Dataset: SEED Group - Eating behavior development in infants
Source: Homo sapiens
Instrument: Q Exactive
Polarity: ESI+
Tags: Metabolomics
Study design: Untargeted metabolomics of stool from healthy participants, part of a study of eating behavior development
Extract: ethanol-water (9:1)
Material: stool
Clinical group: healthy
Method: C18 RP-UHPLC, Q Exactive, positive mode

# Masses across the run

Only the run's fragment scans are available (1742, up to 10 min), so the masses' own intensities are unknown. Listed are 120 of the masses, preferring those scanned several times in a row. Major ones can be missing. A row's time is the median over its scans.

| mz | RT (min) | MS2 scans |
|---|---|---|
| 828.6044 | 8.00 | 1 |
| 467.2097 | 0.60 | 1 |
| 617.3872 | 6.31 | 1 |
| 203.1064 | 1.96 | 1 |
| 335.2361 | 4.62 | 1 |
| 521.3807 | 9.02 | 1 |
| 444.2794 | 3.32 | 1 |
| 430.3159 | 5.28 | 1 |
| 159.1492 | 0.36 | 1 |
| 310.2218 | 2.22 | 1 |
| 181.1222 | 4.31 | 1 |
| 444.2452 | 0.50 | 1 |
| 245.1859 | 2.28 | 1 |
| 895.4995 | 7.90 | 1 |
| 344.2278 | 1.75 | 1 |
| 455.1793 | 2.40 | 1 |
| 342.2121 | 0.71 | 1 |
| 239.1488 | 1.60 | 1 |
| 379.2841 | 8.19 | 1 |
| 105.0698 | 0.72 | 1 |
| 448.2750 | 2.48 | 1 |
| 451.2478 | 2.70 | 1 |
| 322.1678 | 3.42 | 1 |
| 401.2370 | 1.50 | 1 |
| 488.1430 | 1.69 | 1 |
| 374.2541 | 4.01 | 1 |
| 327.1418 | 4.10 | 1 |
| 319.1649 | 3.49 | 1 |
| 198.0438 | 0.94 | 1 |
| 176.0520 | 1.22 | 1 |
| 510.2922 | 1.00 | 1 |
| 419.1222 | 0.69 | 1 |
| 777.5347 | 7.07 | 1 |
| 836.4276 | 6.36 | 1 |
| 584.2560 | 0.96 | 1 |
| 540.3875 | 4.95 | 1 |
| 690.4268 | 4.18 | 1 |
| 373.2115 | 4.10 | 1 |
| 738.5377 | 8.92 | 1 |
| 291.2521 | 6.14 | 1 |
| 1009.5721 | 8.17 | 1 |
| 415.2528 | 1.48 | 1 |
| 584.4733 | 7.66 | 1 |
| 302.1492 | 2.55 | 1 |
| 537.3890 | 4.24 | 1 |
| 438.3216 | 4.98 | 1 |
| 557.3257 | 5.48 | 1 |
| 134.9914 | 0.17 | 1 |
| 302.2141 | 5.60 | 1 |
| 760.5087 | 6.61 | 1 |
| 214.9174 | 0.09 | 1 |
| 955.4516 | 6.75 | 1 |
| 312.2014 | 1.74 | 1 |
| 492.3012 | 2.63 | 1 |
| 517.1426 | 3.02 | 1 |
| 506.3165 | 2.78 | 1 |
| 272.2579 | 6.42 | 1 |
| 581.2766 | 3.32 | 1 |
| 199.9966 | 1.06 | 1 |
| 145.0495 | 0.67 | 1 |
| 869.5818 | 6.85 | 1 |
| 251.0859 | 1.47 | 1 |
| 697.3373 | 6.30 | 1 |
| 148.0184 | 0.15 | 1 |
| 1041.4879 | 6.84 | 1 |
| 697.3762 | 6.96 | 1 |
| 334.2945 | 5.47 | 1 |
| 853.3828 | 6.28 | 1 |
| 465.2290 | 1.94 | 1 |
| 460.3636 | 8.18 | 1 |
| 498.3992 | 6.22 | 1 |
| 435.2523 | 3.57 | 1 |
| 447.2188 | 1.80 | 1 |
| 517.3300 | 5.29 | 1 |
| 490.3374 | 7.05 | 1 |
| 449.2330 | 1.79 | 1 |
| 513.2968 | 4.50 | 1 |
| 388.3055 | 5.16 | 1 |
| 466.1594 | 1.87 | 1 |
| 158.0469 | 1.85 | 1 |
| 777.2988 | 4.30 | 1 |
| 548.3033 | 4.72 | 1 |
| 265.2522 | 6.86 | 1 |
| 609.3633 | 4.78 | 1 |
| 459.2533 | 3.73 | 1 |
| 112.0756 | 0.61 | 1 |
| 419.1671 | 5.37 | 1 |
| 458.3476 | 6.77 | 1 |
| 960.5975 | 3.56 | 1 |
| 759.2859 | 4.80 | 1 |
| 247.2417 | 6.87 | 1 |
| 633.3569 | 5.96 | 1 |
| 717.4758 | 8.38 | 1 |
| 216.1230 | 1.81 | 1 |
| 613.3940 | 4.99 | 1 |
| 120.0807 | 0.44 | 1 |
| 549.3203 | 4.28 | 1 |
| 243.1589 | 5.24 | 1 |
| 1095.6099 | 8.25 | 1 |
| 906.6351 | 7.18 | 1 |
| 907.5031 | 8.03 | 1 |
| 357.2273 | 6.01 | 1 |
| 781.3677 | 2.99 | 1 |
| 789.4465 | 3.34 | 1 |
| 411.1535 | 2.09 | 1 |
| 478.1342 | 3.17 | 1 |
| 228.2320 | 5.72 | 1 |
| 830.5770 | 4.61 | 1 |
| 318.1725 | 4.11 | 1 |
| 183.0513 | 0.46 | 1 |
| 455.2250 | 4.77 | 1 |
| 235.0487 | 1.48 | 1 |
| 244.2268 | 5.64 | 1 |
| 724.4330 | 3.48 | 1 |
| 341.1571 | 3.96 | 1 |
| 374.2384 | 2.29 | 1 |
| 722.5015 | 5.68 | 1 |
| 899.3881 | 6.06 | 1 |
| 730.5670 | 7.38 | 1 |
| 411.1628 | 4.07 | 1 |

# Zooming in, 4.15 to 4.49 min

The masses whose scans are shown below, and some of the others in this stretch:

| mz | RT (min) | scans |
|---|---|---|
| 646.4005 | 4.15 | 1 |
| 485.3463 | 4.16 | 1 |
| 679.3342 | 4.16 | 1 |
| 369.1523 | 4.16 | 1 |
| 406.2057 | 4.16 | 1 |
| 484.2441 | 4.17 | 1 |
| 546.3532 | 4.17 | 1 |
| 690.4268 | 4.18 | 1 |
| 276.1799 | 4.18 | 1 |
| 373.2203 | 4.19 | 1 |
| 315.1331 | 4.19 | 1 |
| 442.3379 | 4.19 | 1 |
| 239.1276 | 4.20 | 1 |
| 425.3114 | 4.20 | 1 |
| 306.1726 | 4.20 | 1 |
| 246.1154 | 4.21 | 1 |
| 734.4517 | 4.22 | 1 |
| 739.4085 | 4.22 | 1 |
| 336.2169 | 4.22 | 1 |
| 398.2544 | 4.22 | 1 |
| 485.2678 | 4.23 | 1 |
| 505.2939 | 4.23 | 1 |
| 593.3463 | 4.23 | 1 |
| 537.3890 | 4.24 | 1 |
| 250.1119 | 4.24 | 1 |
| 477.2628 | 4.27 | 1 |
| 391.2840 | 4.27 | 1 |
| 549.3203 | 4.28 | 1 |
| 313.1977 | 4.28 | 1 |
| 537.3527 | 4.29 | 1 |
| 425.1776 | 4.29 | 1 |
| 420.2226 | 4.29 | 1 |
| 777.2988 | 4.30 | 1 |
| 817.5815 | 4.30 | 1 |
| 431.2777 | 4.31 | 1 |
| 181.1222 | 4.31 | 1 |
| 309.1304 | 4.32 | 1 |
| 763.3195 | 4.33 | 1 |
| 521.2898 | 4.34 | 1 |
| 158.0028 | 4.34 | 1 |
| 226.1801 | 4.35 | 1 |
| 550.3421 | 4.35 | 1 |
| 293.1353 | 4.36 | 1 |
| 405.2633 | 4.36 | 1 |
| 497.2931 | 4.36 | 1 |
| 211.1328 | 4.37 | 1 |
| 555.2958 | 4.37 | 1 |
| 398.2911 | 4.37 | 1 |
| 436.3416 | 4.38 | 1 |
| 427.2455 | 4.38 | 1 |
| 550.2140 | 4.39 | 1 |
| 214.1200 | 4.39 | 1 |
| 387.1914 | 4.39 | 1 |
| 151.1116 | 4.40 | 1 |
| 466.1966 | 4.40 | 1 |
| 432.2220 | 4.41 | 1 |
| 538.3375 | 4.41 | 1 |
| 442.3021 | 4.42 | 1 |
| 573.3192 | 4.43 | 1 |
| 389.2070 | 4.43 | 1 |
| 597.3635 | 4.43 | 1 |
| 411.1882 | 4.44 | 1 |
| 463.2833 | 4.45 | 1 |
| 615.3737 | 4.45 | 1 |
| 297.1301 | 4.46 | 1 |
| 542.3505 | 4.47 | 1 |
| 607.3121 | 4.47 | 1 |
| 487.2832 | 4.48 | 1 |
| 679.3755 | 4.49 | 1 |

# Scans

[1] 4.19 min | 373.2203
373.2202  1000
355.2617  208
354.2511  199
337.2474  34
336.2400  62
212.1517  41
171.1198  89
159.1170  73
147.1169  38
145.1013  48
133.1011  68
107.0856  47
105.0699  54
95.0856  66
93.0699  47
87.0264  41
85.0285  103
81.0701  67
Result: Best ion formula, uncertain: C19H33O7+. The call may need more than this one scan. (p = 0.61).
Peak formulas, by exact mass:
- 373.2202 = C19H33O7+ precursor
- 159.1170 = C12H15+
- 147.1169 = C11H15+
- 145.1013 = C11H13+
- 107.0856 = C8H11+
- 105.0699 = C8H9+
- 95.0856 = C7H11+
- 93.0699 = C7H9+
- 85.0285 = C4H5O2+
- 81.0701 = C6H9+

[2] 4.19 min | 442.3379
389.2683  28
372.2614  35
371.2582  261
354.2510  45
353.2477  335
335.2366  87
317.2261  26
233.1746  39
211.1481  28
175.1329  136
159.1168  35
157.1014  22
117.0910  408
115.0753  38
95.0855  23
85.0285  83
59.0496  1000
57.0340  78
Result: Tentatively PPG (7), CC(O)COC(C)COC(C)COC(C)COC(C)COC(C)COC(C)CO (C21H44O8, [M+NH4]+). Another ion of the same compound would help confirm this. (p = 0.55).
Peak formulas, by exact mass:
- 175.1329 = C9H19O3+
- 117.0910 = C6H13O2+
- 85.0285 = C4H5O2+
- 59.0496 = C3H7O+
- 57.0340 = C3H5O+

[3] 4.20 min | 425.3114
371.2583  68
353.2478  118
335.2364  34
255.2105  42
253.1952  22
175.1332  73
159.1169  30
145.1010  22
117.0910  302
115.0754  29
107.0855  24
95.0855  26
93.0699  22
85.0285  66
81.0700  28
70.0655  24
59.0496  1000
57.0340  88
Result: Comes out with scan 2, and the two masses fit one molecule, C21H44O8, as [M+NH4]+ there and [M+H]+ here. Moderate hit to PPG (7), CC(O)COC(C)COC(C)COC(C)COC(C)COC(C)COC(C)CO; C21H44O8 as [M+H]+. The formula is firmer than the structure. Belongs to Organic oxygen compounds > Organooxygen compounds.
Peak formulas, by exact mass:
- 175.1332 = C9H19O3+
- 117.0910 = C6H13O2+
- 115.0754 = C6H11O2+
- 59.0496 = C3H7O+
- 57.0340 = C3H5O+

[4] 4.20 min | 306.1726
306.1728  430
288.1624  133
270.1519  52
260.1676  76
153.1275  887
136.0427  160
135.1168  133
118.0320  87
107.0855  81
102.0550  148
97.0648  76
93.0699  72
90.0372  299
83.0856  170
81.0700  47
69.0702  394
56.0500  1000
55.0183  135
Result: Ion C14H28NO4S+, likely [M+H]+ of C14H27NO4S; structure open. (p = 0.97). Likely class: Carboxylic acids and derivatives.
Peak formulas, by exact mass:
- 306.1728 = C14H28NO4S+ precursor
- 288.1624 = C14H26NO3S+
- 270.1519 = C14H24NO2S+
- 260.1676 = C13H26NO2S+
- 153.1275 = C10H17O+
- 136.0427 = C4H10NO2S+
- 135.1168 = C10H15+
- 118.0320 = C4H8NOS+
- 107.0855 = C8H11+
- 102.0550 = C4H8NO2+
- 97.0648 = C6H9O+
- 93.0699 = C7H9+
- 90.0372 = C3H8NS+
- 83.0856 = C6H11+
- 81.0700 = C6H9+
- 69.0702 = C5H9+
- 56.0500 = C3H6N+
- 55.0183 = C3H3O+

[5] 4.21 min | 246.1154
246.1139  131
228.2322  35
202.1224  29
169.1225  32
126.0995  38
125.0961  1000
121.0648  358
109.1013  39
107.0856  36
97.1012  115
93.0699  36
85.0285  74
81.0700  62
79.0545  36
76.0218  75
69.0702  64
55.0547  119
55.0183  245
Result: The ion is C11H20NO3S+. (p = 0.99). Likely class: Carboxylic acids and derivatives.
Peak formulas, by exact mass:
- 246.1139 = C11H20NO3S+ precursor
- 125.0961 = C8H13O+
- 121.0648 = C8H9O+
- 97.1012 = C7H13+
- 85.0285 = C4H5O2+
- 81.0700 = C6H9+
- 76.0218 = C2H6NS+
- 69.0702 = C5H9+
- 55.0547 = C4H7+
- 55.0183 = C3H3O+

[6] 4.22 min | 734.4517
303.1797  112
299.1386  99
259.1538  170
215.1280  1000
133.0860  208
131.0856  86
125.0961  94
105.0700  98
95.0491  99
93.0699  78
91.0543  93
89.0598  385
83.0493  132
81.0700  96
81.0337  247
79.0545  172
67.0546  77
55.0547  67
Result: Ion C33H68NO16+, likely [M+NH4]+ of C33H64O16; structure open. A better scan would help confirm this. (p = 0.79).
Peak formulas, by exact mass:
- 303.1797 = C15H27O6+
- 259.1538 = C13H23O5+
- 215.1280 = C11H19O4+
- 131.0856 = C10H11+
- 125.0961 = C8H13O+
- 105.0700 = C8H9+
- 95.0491 = C6H7O+
- 93.0699 = C7H9+
- 91.0543 = C7H7+
- 89.0598 = C4H9O2+
- 83.0493 = C5H7O+
- 81.0700 = C6H9+
- 81.0337 = C5H5O+
- 79.0545 = C6H7+
- 67.0546 = C5H7+
- 55.0547 = C4H7+

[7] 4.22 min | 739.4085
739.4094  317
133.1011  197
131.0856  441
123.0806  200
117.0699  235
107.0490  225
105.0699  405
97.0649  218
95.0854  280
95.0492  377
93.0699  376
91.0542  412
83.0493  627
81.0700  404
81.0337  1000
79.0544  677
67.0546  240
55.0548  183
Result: Appears at about the same time as scan 6, and together they fit one molecule, C33H64O16, as [M+NH4]+ there and [M+Na]+ here. So this ion is probably C33H64NaO16+.
Peak formulas, by exact mass:
- 739.4094 = C33H64NaO16+ precursor
- 131.0856 = C10H11+
- 123.0806 = C8H11O+
- 117.0699 = C9H9+
- 107.0490 = C7H7O+
- 105.0699 = C8H9+
- 97.0649 = C6H9O+
- 95.0854 = C7H11+
- 95.0492 = C6H7O+
- 93.0699 = C7H9+
- 91.0542 = C7H7+
- 83.0493 = C5H7O+
- 81.0700 = C6H9+
- 81.0337 = C5H5O+
- 79.0544 = C6H7+
- 67.0546 = C5H7+
- 55.0548 = C4H7+

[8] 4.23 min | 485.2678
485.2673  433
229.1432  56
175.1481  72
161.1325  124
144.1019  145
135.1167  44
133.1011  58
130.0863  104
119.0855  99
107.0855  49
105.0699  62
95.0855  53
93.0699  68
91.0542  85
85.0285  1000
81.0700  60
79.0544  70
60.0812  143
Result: Fragments with one fitting formula: 161.1325 C12H17+, 144.1019 C7H14NO2+, 130.0863 C6H12NO2+, 119.0855 C9H11+, 105.0699 C8H9+, 95.0855 C7H11+, 93.0699 C7H9+, 91.0542 C7H7+, 85.0285 C4H5O2+, 81.0700 C6H9+, 79.0544 C6H7+, 60.0812 C3H10N+. Possible markers: 85.0285 (the acylcarnitine marker). Ranked ion formulas (unconfirmed): C24H41N2O6S+ 0.32. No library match.

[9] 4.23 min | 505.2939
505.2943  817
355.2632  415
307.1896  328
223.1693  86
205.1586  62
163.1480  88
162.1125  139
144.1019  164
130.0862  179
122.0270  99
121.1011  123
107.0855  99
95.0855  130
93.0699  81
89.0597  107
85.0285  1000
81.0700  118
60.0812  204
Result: Fragments with one fitting formula: 163.1480 C12H19+, 162.1125 C7H16NO3+, 144.1019 C7H14NO2+, 130.0862 C6H12NO2+, 121.1011 C9H13+, 107.0855 C8H11+, 95.0855 C7H11+, 93.0699 C7H9+, 89.0597 C4H9O2+, 85.0285 C4H5O2+, 81.0700 C6H9+, 60.0812 C3H10N+. Possible markers: 85.0285 (the acylcarnitine marker). Formula: undetermined. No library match.

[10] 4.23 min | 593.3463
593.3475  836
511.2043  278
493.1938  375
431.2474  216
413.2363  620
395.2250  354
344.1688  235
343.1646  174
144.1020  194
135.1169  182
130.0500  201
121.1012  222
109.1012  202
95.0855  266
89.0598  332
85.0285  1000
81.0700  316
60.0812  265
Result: Best ion formula, uncertain: C36H49O7+. (p = 0.57).
Peak formulas, by exact mass:
- 593.3475 = C36H49O7+ precursor
- 135.1169 = C10H15+
- 121.1012 = C9H13+
- 109.1012 = C8H13+
- 95.0855 = C7H11+
- 85.0285 = C4H5O2+
- 81.0700 = C6H9+

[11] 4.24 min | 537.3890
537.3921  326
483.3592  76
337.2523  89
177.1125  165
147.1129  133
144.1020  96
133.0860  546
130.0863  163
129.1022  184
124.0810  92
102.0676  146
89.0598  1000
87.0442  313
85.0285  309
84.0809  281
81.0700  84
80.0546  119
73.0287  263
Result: Tentatively Lys-CA, CC(CCC(=O)NC(CCCCN)C(=O)O)C1CCC2C3C(O)CC4CC(O)CCC4(C)C3CC(O)C12C or a related isomer (C30H52N2O6, [M+H]+). (p = 0.55).
Peak formulas, by exact mass:
- 537.3921 = C30H53N2O6+ precursor
- 483.3592 = C30H47N2O3+
- 147.1129 = C6H15N2O2+
- 144.1020 = C7H14NO2+
- 130.0863 = C6H12NO2+
- 129.1022 = C6H13N2O+
- 87.0442 = C4H7O2+
- 85.0285 = C4H5O2+
- 84.0809 = C5H10N+
- 81.0700 = C6H9+
- 73.0287 = C3H5O2+

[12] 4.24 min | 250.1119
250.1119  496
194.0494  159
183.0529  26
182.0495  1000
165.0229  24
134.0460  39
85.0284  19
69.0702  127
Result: Tentatively N-(3-methylbut-2-enyl)-2-methylsulfanyl-7H-purin-6-amine, CSc1nc(NCC=C(C)C)c2[nH]cnc2n1 (C11H15N5S, [M+H]+). (p = 0.62).
Peak formulas, by exact mass:
- 250.1119 = C11H16N5S+ precursor
- 194.0494 = C7H8N5S+
- 182.0495 = C6H8N5S+
- 69.0702 = C5H9+
Possible structures for C11H15N5S [M+H]+ (probability):
- N-(3-methylbut-2-enyl)-2-methylsulfanyl-7H-purin-6-amine, CSc1nc(NCC=C(C)C)c2[nH]cnc2n1 0.62
- not listed 0.38

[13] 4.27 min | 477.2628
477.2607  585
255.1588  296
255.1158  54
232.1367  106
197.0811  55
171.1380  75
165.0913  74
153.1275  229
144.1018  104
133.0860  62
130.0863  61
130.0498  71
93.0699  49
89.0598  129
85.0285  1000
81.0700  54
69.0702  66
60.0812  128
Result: Ion C22H41N2O7S+, likely [M+H]+ of C22H40N2O7S; structure open. (p = 0.82).
Peak formulas, by exact mass:
- 477.2607 = C22H41N2O7S+ precursor
- 255.1588 = C14H23O4+
- 232.1367 = C11H22NO2S+
- 197.0811 = C10H13O4+
- 171.1380 = C10H19O2+
- 165.0913 = C10H13O2+
- 153.1275 = C10H17O+
- 144.1018 = C7H14NO2+
- 130.0863 = C6H12NO2+
- 130.0498 = C5H8NO3+
- 93.0699 = C7H9+
- 89.0598 = C4H9O2+
- 85.0285 = C4H5O2+
- 81.0700 = C6H9+
- 69.0702 = C5H9+
- 60.0812 = C3H10N+
Possible structures for C22H40N2O7S [M+H]+ (probability):
- CCCCCCCC(CC(=O)OC(CC(=O)[O-])C[N+](C)(C)C)SCC(NC(C)=O)C(=O)O (in silico) 0.13
- not listed 0.87

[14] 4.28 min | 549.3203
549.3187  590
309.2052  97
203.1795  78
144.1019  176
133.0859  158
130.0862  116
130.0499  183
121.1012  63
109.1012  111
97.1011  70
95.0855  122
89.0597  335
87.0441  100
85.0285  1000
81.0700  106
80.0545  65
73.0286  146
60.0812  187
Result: Ranked ion formulas (unconfirmed): C26H49N2O8S+ 0.55. If C26H49N2O8S+: fragments: 309.2052 C18H29O4+, 203.1795 C15H23+, 144.1019 C7H14NO2+, 130.0862 C6H12NO2+, 130.0499 C5H8NO3+, 121.1012 C9H13+, 109.1012 C8H13+, 97.1011 C7H13+, 95.0855 C7H11+, 89.0597 C4H9O2+, 87.0441 C4H7O2+, 85.0285 C4H5O2+, 81.0700 C6H9+, 73.0286 C3H5O2+, 60.0812 C3H10N+. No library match.

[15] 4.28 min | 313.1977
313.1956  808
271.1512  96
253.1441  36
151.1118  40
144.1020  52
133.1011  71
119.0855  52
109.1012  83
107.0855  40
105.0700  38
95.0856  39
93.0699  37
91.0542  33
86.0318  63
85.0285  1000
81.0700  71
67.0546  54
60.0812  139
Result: Fragments with one fitting formula: 119.0855 C9H11+, 109.1012 C8H13+, 85.0285 C4H5O2+, 81.0700 C6H9+, 67.0546 C5H7+, 60.0812 C3H10N+. Possible markers: 85.0285 (the acylcarnitine marker). Formula: undetermined. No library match.

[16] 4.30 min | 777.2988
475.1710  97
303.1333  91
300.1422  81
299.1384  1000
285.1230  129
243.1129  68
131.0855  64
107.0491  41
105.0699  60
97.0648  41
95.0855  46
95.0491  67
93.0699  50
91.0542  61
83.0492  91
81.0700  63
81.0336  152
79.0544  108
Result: Best ion formula, uncertain: C39H45N4O13+. A better scan would help confirm this. (p = 0.71).
Peak formulas, by exact mass:
- 475.1710 = C23H27N2O9+
- 303.1333 = C16H19N2O4+
- 299.1384 = C17H19N2O3+
- 285.1230 = C16H17N2O3+
- 243.1129 = C14H15N2O2+
- 131.0855 = C10H11+
- 107.0491 = C7H7O+
- 105.0699 = C8H9+
- 97.0648 = C6H9O+
- 95.0855 = C7H11+
- 95.0491 = C6H7O+
- 93.0699 = C7H9+
- 91.0542 = C7H7+
- 83.0492 = C5H7O+
- 81.0700 = C6H9+
- 81.0336 = C5H5O+
- 79.0544 = C6H7+

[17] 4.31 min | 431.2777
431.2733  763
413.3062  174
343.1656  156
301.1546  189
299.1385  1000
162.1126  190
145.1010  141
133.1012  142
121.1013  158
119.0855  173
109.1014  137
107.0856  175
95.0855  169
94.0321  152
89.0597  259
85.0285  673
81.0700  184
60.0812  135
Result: Fragments with one fitting formula: 162.1126 C7H16NO3+, 145.1010 C11H13+, 121.1013 C9H13+, 119.0855 C9H11+, 109.1014 C8H13+, 107.0856 C8H11+, 95.0855 C7H11+, 89.0597 C4H9O2+, 85.0285 C4H5O2+, 81.0700 C6H9+, 60.0812 C3H10N+. Possible markers: 89.0597 (polyethylene glycol unit), 85.0285 (the acylcarnitine marker). Formula: undetermined. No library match.

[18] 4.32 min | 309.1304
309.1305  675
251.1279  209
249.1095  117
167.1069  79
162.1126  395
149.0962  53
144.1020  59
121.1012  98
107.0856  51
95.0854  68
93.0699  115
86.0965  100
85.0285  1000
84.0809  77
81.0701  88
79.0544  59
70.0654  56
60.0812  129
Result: Ion C14H22NaO6+, likely [M+Na]+ of C14H22O6; structure open. (p = 0.76).
Peak formulas, by exact mass:
- 309.1305 = C14H22NaO6+ precursor
- 251.1279 = C14H19O4+
- 249.1095 = C12H18NaO4+
- 167.1069 = C10H15O2+
- 149.0962 = C10H13O+
- 121.1012 = C9H13+
- 107.0856 = C8H11+
- 95.0854 = C7H11+
- 93.0699 = C7H9+
- 85.0285 = C4H5O2+
- 81.0701 = C6H9+
- 79.0544 = C6H7+

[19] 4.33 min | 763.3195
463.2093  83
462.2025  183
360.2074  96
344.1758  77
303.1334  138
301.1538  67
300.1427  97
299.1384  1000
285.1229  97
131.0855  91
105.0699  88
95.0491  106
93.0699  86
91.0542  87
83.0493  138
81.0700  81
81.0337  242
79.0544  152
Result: Fragments with one fitting formula: 131.0855 C10H11+, 105.0699 C8H9+, 95.0491 C6H7O+, 93.0699 C7H9+, 91.0542 C7H7+, 83.0493 C5H7O+, 81.0700 C6H9+, 81.0337 C5H5O+, 79.0544 C6H7+. Formula: undetermined. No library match.

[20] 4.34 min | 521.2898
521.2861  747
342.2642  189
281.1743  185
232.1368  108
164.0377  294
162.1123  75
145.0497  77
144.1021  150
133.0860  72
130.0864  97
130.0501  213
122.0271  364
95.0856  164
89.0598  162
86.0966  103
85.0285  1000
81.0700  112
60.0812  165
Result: Fragments with one fitting formula: 162.1123 C7H16NO3+, 145.0497 C6H9O4+, 144.1021 C7H14NO2+, 130.0864 C6H12NO2+, 130.0501 C5H8NO3+, 95.0856 C7H11+, 89.0598 C4H9O2+, 86.0966 C5H12N+, 85.0285 C4H5O2+, 81.0700 C6H9+, 60.0812 C3H10N+. Possible markers: 89.0598 (polyethylene glycol unit), 85.0285 (the acylcarnitine marker). Formula: undetermined. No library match.

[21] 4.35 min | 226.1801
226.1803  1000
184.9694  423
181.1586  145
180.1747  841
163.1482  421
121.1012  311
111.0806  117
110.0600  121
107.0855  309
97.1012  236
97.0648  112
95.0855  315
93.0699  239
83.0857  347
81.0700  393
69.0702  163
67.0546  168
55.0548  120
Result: The ion is C13H24NO2+. (p = 1.00).
Peak formulas, by exact mass:
- 226.1803 = C13H24NO2+ precursor
- 181.1586 = C12H21O+
- 180.1747 = C12H22N+
- 163.1482 = C12H19+
- 121.1012 = C9H13+
- 111.0806 = C7H11O+
- 110.0600 = C6H8NO+
- 107.0855 = C8H11+
- 97.1012 = C7H13+
- 97.0648 = C6H9O+
- 95.0855 = C7H11+
- 93.0699 = C7H9+
- 83.0857 = C6H11+
- 81.0700 = C6H9+
- 69.0702 = C5H9+
- 67.0546 = C5H7+
- 55.0548 = C4H7+

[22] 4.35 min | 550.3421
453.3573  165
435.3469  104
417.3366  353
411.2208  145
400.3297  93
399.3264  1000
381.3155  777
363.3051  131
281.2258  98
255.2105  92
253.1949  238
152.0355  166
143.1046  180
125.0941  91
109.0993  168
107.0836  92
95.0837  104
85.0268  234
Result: Best ion formula, uncertain: C27H52NO8S+. A better scan would help confirm this.

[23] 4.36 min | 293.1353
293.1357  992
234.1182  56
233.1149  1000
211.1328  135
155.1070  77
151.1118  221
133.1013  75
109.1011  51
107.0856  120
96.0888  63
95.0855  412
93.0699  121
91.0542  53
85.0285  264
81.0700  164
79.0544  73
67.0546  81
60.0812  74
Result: Best ion formula, uncertain: C14H22NaO5+. (p = 0.69).
Peak formulas, by exact mass:
- 293.1357 = C14H22NaO5+ precursor
- 233.1149 = C12H18NaO3+
- 211.1328 = C12H19O3+
- 155.1070 = C9H15O2+
- 151.1118 = C10H15O+
- 109.1011 = C8H13+
- 107.0856 = C8H11+
- 95.0855 = C7H11+
- 93.0699 = C7H9+
- 91.0542 = C7H7+
- 85.0285 = C4H5O2+
- 81.0700 = C6H9+
- 79.0544 = C6H7+
- 67.0546 = C5H7+

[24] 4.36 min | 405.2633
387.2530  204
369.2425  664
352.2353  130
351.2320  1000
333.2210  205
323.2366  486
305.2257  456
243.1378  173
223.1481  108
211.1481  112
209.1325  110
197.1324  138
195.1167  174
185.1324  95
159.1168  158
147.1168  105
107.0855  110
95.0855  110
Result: Neutral formula C24H36O5 ([M+H]+); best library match 3a-7,12-diketo-cholanic-acid, SMILES C1C(=O)C2C(CC(=O)C3(C)C(C(C)CCC(=O)O)CCC23)C2(C)CCC(O)CC12. Class: Lipids and lipid-like molecules > Steroids and steroid derivatives.
Peak formulas, by exact mass:
- 387.2530 = C24H35O4+
- 369.2425 = C24H33O3+
- 351.2320 = C24H31O2+
- 333.2210 = C24H29O+
- 323.2366 = C23H31O+
- 305.2257 = C23H29+
- 243.1378 = C16H19O2+
- 211.1481 = C16H19+
- 209.1325 = C16H17+
- 197.1324 = C15H17+
- 195.1167 = C15H15+
- 185.1324 = C14H17+
- 159.1168 = C12H15+
- 147.1168 = C11H15+
- 107.0855 = C8H11+
- 95.0855 = C7H11+

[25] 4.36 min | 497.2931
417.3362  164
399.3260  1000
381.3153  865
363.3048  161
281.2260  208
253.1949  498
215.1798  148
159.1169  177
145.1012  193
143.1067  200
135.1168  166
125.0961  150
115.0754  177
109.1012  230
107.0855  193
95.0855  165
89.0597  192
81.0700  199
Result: The ion is C27H45O6S+. (p = 1.00). Likely class: Steroids and steroid derivatives.
Peak formulas, by exact mass:
- 417.3362 = C27H45O3+
- 399.3260 = C27H43O2+
- 281.2260 = C21H29+
- 253.1949 = C19H25+
- 215.1798 = C16H23+
- 159.1169 = C12H15+
- 145.1012 = C11H13+
- 143.1067 = C8H15O2+
- 135.1168 = C10H15+
- 125.0961 = C8H13O+
- 115.0754 = C6H11O2+
- 109.1012 = C8H13+
- 107.0855 = C8H11+
- 95.0855 = C7H11+
- 81.0700 = C6H9+

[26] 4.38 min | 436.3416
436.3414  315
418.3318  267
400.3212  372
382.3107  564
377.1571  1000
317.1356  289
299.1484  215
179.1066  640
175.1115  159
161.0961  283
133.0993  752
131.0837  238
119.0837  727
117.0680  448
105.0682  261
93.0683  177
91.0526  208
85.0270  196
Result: Best ion formula, uncertain: C26H46NO4+. A better scan would help confirm this. Much of the strong signal is not assigned to this ion.

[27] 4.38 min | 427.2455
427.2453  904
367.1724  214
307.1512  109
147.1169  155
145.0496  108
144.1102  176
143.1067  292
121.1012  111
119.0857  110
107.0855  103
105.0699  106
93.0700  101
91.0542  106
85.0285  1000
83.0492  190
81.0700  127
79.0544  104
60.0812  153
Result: Appears at about the same time as scan 24, and together they fit one molecule, C24H36O5, as [M+H]+ there and [M+Na]+ here. The ion is then C24H36NaO5+.
Peak formulas, by exact mass:
- 427.2453 = C24H36NaO5+ precursor
- 307.1512 = C15H24NaO5+
- 147.1169 = C11H15+
- 145.0496 = C6H9O4+
- 143.1067 = C8H15O2+
- 121.1012 = C9H13+
- 119.0857 = C9H11+
- 107.0855 = C8H11+
- 105.0699 = C8H9+
- 93.0700 = C7H9+
- 91.0542 = C7H7+
- 85.0285 = C4H5O2+
- 83.0492 = C5H7O+
- 81.0700 = C6H9+
- 79.0544 = C6H7+

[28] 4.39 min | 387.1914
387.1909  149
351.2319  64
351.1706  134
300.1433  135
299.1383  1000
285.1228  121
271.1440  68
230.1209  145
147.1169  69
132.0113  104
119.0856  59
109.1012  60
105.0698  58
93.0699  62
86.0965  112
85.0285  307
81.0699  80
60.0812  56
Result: Best ion formula, uncertain: C21H27N2O5+. (p = 0.83).
Peak formulas, by exact mass:
- 387.1909 = C21H27N2O5+ precursor
- 351.1706 = C21H23N2O3+
- 299.1383 = C17H19N2O3+
- 285.1228 = C16H17N2O3+
- 271.1440 = C16H19N2O2+
- 147.1169 = C11H15+
- 119.0856 = C9H11+
- 109.1012 = C8H13+
- 105.0698 = C8H9+
- 93.0699 = C7H9+
- 86.0965 = C5H12N+
- 85.0285 = C4H5O2+
- 81.0699 = C6H9+
- 60.0812 = C3H10N+

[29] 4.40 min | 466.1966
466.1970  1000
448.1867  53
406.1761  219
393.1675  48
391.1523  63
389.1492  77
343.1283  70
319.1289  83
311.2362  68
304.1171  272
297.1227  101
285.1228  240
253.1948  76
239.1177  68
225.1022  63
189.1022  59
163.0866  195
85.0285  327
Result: Ion C25H28N3O6+, likely [M+H]+ of C25H27N3O6; structure open. (p = 0.93). Likely class: Tetrapyrroles and derivatives.
Peak formulas, by exact mass:
- 466.1970 = C25H28N3O6+ precursor
- 448.1867 = C25H26N3O5+
- 406.1761 = C23H24N3O4+
- 393.1675 = C22H23N3O4+•
- 389.1492 = C23H21N2O4+
- 343.1283 = C18H19N2O5+
- 319.1289 = C16H19N2O5+
- 304.1171 = C16H18NO5+
- 297.1227 = C17H17N2O3+
- 285.1228 = C16H17N2O3+
- 253.1948 = C19H25+
- 239.1177 = C15H15N2O+
- 225.1022 = C14H13N2O+
- 189.1022 = C11H13N2O+
- 163.0866 = C9H11N2O+
- 85.0285 = C4H5O2+
Possible structures for C25H27N3O6 [M+H]+ (probability):
- Uroerythrin, C=CC1=C(C)C(=O)N=C1C=c1[nH]c(=Cc2[nH]c(O)c(C)c2CCC(=O)O)c(CCC(=O)O)c1C 0.29
- C=CC1=C(C)C(=Cc2[nH]c(C=C3NC(=O)C(C)=C3CCC(=O)O)c(CCC(=O)O)c2C)NC1=O 0.25
- not listed 0.46

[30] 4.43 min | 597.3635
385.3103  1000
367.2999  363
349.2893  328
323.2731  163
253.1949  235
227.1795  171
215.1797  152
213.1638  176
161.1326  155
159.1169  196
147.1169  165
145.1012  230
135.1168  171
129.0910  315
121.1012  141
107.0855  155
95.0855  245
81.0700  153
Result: The ion is C32H53O10+. (p = 1.00). Likely class: Steroids and steroid derivatives.
Peak formulas, by exact mass:
- 385.3103 = C26H41O2+
- 367.2999 = C26H39O+
- 323.2731 = C24H35+
- 253.1949 = C19H25+
- 227.1795 = C17H23+
- 215.1797 = C16H23+
- 213.1638 = C16H21+
- 161.1326 = C12H17+
- 159.1169 = C12H15+
- 147.1169 = C11H15+
- 145.1012 = C11H13+
- 135.1168 = C10H15+
- 129.0910 = C7H13O2+
- 121.1012 = C9H13+
- 107.0855 = C8H11+
- 95.0855 = C7H11+
- 81.0700 = C6H9+

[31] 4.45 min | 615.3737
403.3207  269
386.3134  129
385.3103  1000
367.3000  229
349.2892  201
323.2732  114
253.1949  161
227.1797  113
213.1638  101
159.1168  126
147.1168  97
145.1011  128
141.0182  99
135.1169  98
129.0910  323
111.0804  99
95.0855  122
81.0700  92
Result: Ion C32H55O11+, likely [M+H]+ of C32H54O11; structure open. (p = 0.93). Likely class: Steroids and steroid derivatives.
Peak formulas, by exact mass:
- 403.3207 = C26H43O3+
- 385.3103 = C26H41O2+
- 323.2732 = C24H35+
- 253.1949 = C19H25+
- 227.1797 = C17H23+
- 213.1638 = C16H21+
- 159.1168 = C12H15+
- 147.1168 = C11H15+
- 145.1011 = C11H13+
- 141.0182 = C6H5O4+
- 135.1169 = C10H15+
- 129.0910 = C7H13O2+
- 111.0804 = C7H11O+
- 95.0855 = C7H11+
- 81.0700 = C6H9+

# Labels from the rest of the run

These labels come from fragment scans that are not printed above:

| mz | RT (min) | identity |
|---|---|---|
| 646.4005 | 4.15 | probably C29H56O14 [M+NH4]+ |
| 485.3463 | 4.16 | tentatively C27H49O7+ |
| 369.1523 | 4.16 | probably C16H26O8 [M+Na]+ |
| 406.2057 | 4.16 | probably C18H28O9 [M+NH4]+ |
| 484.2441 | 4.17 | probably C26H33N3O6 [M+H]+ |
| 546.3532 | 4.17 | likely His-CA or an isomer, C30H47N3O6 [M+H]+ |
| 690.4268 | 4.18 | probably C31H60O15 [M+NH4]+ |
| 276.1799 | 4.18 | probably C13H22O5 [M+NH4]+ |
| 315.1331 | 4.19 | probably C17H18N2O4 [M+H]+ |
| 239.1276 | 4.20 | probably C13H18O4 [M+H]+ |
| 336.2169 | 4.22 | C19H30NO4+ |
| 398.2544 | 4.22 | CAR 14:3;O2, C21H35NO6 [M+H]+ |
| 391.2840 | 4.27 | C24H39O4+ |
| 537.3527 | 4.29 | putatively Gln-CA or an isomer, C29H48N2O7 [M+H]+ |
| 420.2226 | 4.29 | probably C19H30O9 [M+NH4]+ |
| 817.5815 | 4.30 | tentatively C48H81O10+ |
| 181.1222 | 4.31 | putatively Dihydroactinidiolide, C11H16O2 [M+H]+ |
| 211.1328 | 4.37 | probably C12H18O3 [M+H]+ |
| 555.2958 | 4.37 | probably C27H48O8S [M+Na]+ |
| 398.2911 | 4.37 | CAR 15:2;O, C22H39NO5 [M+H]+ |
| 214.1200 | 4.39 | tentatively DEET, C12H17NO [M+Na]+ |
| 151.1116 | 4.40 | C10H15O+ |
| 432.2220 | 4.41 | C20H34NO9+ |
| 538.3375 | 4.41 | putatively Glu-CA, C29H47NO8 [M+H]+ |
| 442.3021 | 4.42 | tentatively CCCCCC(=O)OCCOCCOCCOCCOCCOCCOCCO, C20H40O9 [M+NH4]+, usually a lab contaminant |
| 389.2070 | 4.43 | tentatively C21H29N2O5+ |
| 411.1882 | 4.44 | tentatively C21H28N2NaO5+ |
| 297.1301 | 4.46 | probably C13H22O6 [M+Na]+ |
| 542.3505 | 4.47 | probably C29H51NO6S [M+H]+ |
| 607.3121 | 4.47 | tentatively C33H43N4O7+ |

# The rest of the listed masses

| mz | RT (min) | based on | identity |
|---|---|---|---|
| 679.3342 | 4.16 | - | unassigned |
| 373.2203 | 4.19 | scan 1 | tentatively C19H33O7+ |
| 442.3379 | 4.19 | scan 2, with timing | probably [M+NH4]+ of the molecule that gives 425.3114 (tentatively PPG (7) or an isomer), usually a lab contaminant |
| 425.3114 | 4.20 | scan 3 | tentatively PPG (7) or an isomer, C21H44O8 [M+H]+, usually a lab contaminant |
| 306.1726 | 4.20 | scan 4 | probably C14H27NO4S [M+H]+ |
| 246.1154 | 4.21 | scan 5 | C11H20NO3S+ |
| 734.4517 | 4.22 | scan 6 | probably C33H64O16 [M+NH4]+ |
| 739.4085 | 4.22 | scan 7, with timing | probably [M+Na]+ of the molecule that gives 734.4517 (C33H64O16) |
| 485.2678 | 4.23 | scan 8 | unassigned |
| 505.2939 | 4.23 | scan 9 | unassigned |
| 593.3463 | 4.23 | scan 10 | tentatively C36H49O7+ |
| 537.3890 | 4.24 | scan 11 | tentatively Lys-CA or an isomer, C30H52N2O6 [M+H]+ |
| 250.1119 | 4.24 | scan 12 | tentatively N-(3-methylbut-2-enyl)-2-methylsulfanyl-7H-purin-6-amine, C11H15N5S [M+H]+ |
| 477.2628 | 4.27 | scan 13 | probably C22H40N2O7S [M+H]+ |
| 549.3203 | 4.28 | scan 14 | unassigned |
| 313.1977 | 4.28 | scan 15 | unassigned |
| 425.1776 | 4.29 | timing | probably [M+Na]+ of the molecule that gives 420.2226 (C19H30O9) |
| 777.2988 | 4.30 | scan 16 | tentatively C39H45N4O13+ |
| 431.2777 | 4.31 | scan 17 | unassigned |
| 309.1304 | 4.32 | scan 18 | probably C14H22O6 [M+Na]+ |
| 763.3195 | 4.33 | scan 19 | unassigned |
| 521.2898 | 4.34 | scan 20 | unassigned |
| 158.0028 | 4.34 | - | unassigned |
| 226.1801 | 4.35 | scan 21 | C13H24NO2+ |
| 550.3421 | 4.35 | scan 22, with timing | probably [M+NH4]+ of the molecule that gives 555.2958 (C27H48O8S) |
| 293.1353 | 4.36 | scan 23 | tentatively C14H22NaO5+ |
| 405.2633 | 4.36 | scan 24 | putatively 3a-7,12-diketo-cholanic-acid, C24H36O5 [M+H]+ |
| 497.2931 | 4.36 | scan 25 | C27H45O6S+ |
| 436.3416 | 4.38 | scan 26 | tentatively C26H46NO4+ (the spectrum may be mixed) |
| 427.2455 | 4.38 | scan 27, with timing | probably [M+Na]+ of the molecule that gives 405.2633 (putatively 3a-7,12-diketo-cholanic-acid) |
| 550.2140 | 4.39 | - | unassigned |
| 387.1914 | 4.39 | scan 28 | tentatively C21H27N2O5+ |
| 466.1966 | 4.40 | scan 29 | probably C25H27N3O6 [M+H]+ |
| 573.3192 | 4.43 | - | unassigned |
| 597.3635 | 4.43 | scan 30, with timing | probably [M+H-H2O]+ of the molecule that gives 615.3737 (C32H54O11) |
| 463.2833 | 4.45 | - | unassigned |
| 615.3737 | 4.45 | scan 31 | probably C32H54O11 [M+H]+ |
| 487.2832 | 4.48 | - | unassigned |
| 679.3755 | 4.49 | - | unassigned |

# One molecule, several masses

- At 4.20 min, 2 masses probably come from one molecule, tentatively PPG (7) or an isomer (C21H44O8), usually a lab contaminant: 425.3114 [M+H]+ and 442.3379 [M+NH4]+.
- At 4.22 min, 2 masses probably come from one molecule, C33H64O16: 734.4517 [M+NH4]+ and 739.4085 [M+Na]+.
- At 4.29 min, 2 masses probably come from one molecule, C19H30O9: 420.2226 [M+NH4]+ and 425.1776 [M+Na]+.
- At 4.36 min, 2 masses probably come from one molecule, putatively 3a-7,12-diketo-cholanic-acid (C24H36O5): 405.2633 [M+H]+ and 427.2455 [M+Na]+.
- At 4.37 min, 2 masses probably come from one molecule, C27H48O8S: 555.2958 [M+Na]+ and 550.3421 [M+NH4]+.
- At 4.45 min, 2 masses probably come from one molecule, C32H54O11: 615.3737 [M+H]+ and 597.3635 [M+H-H2O]+.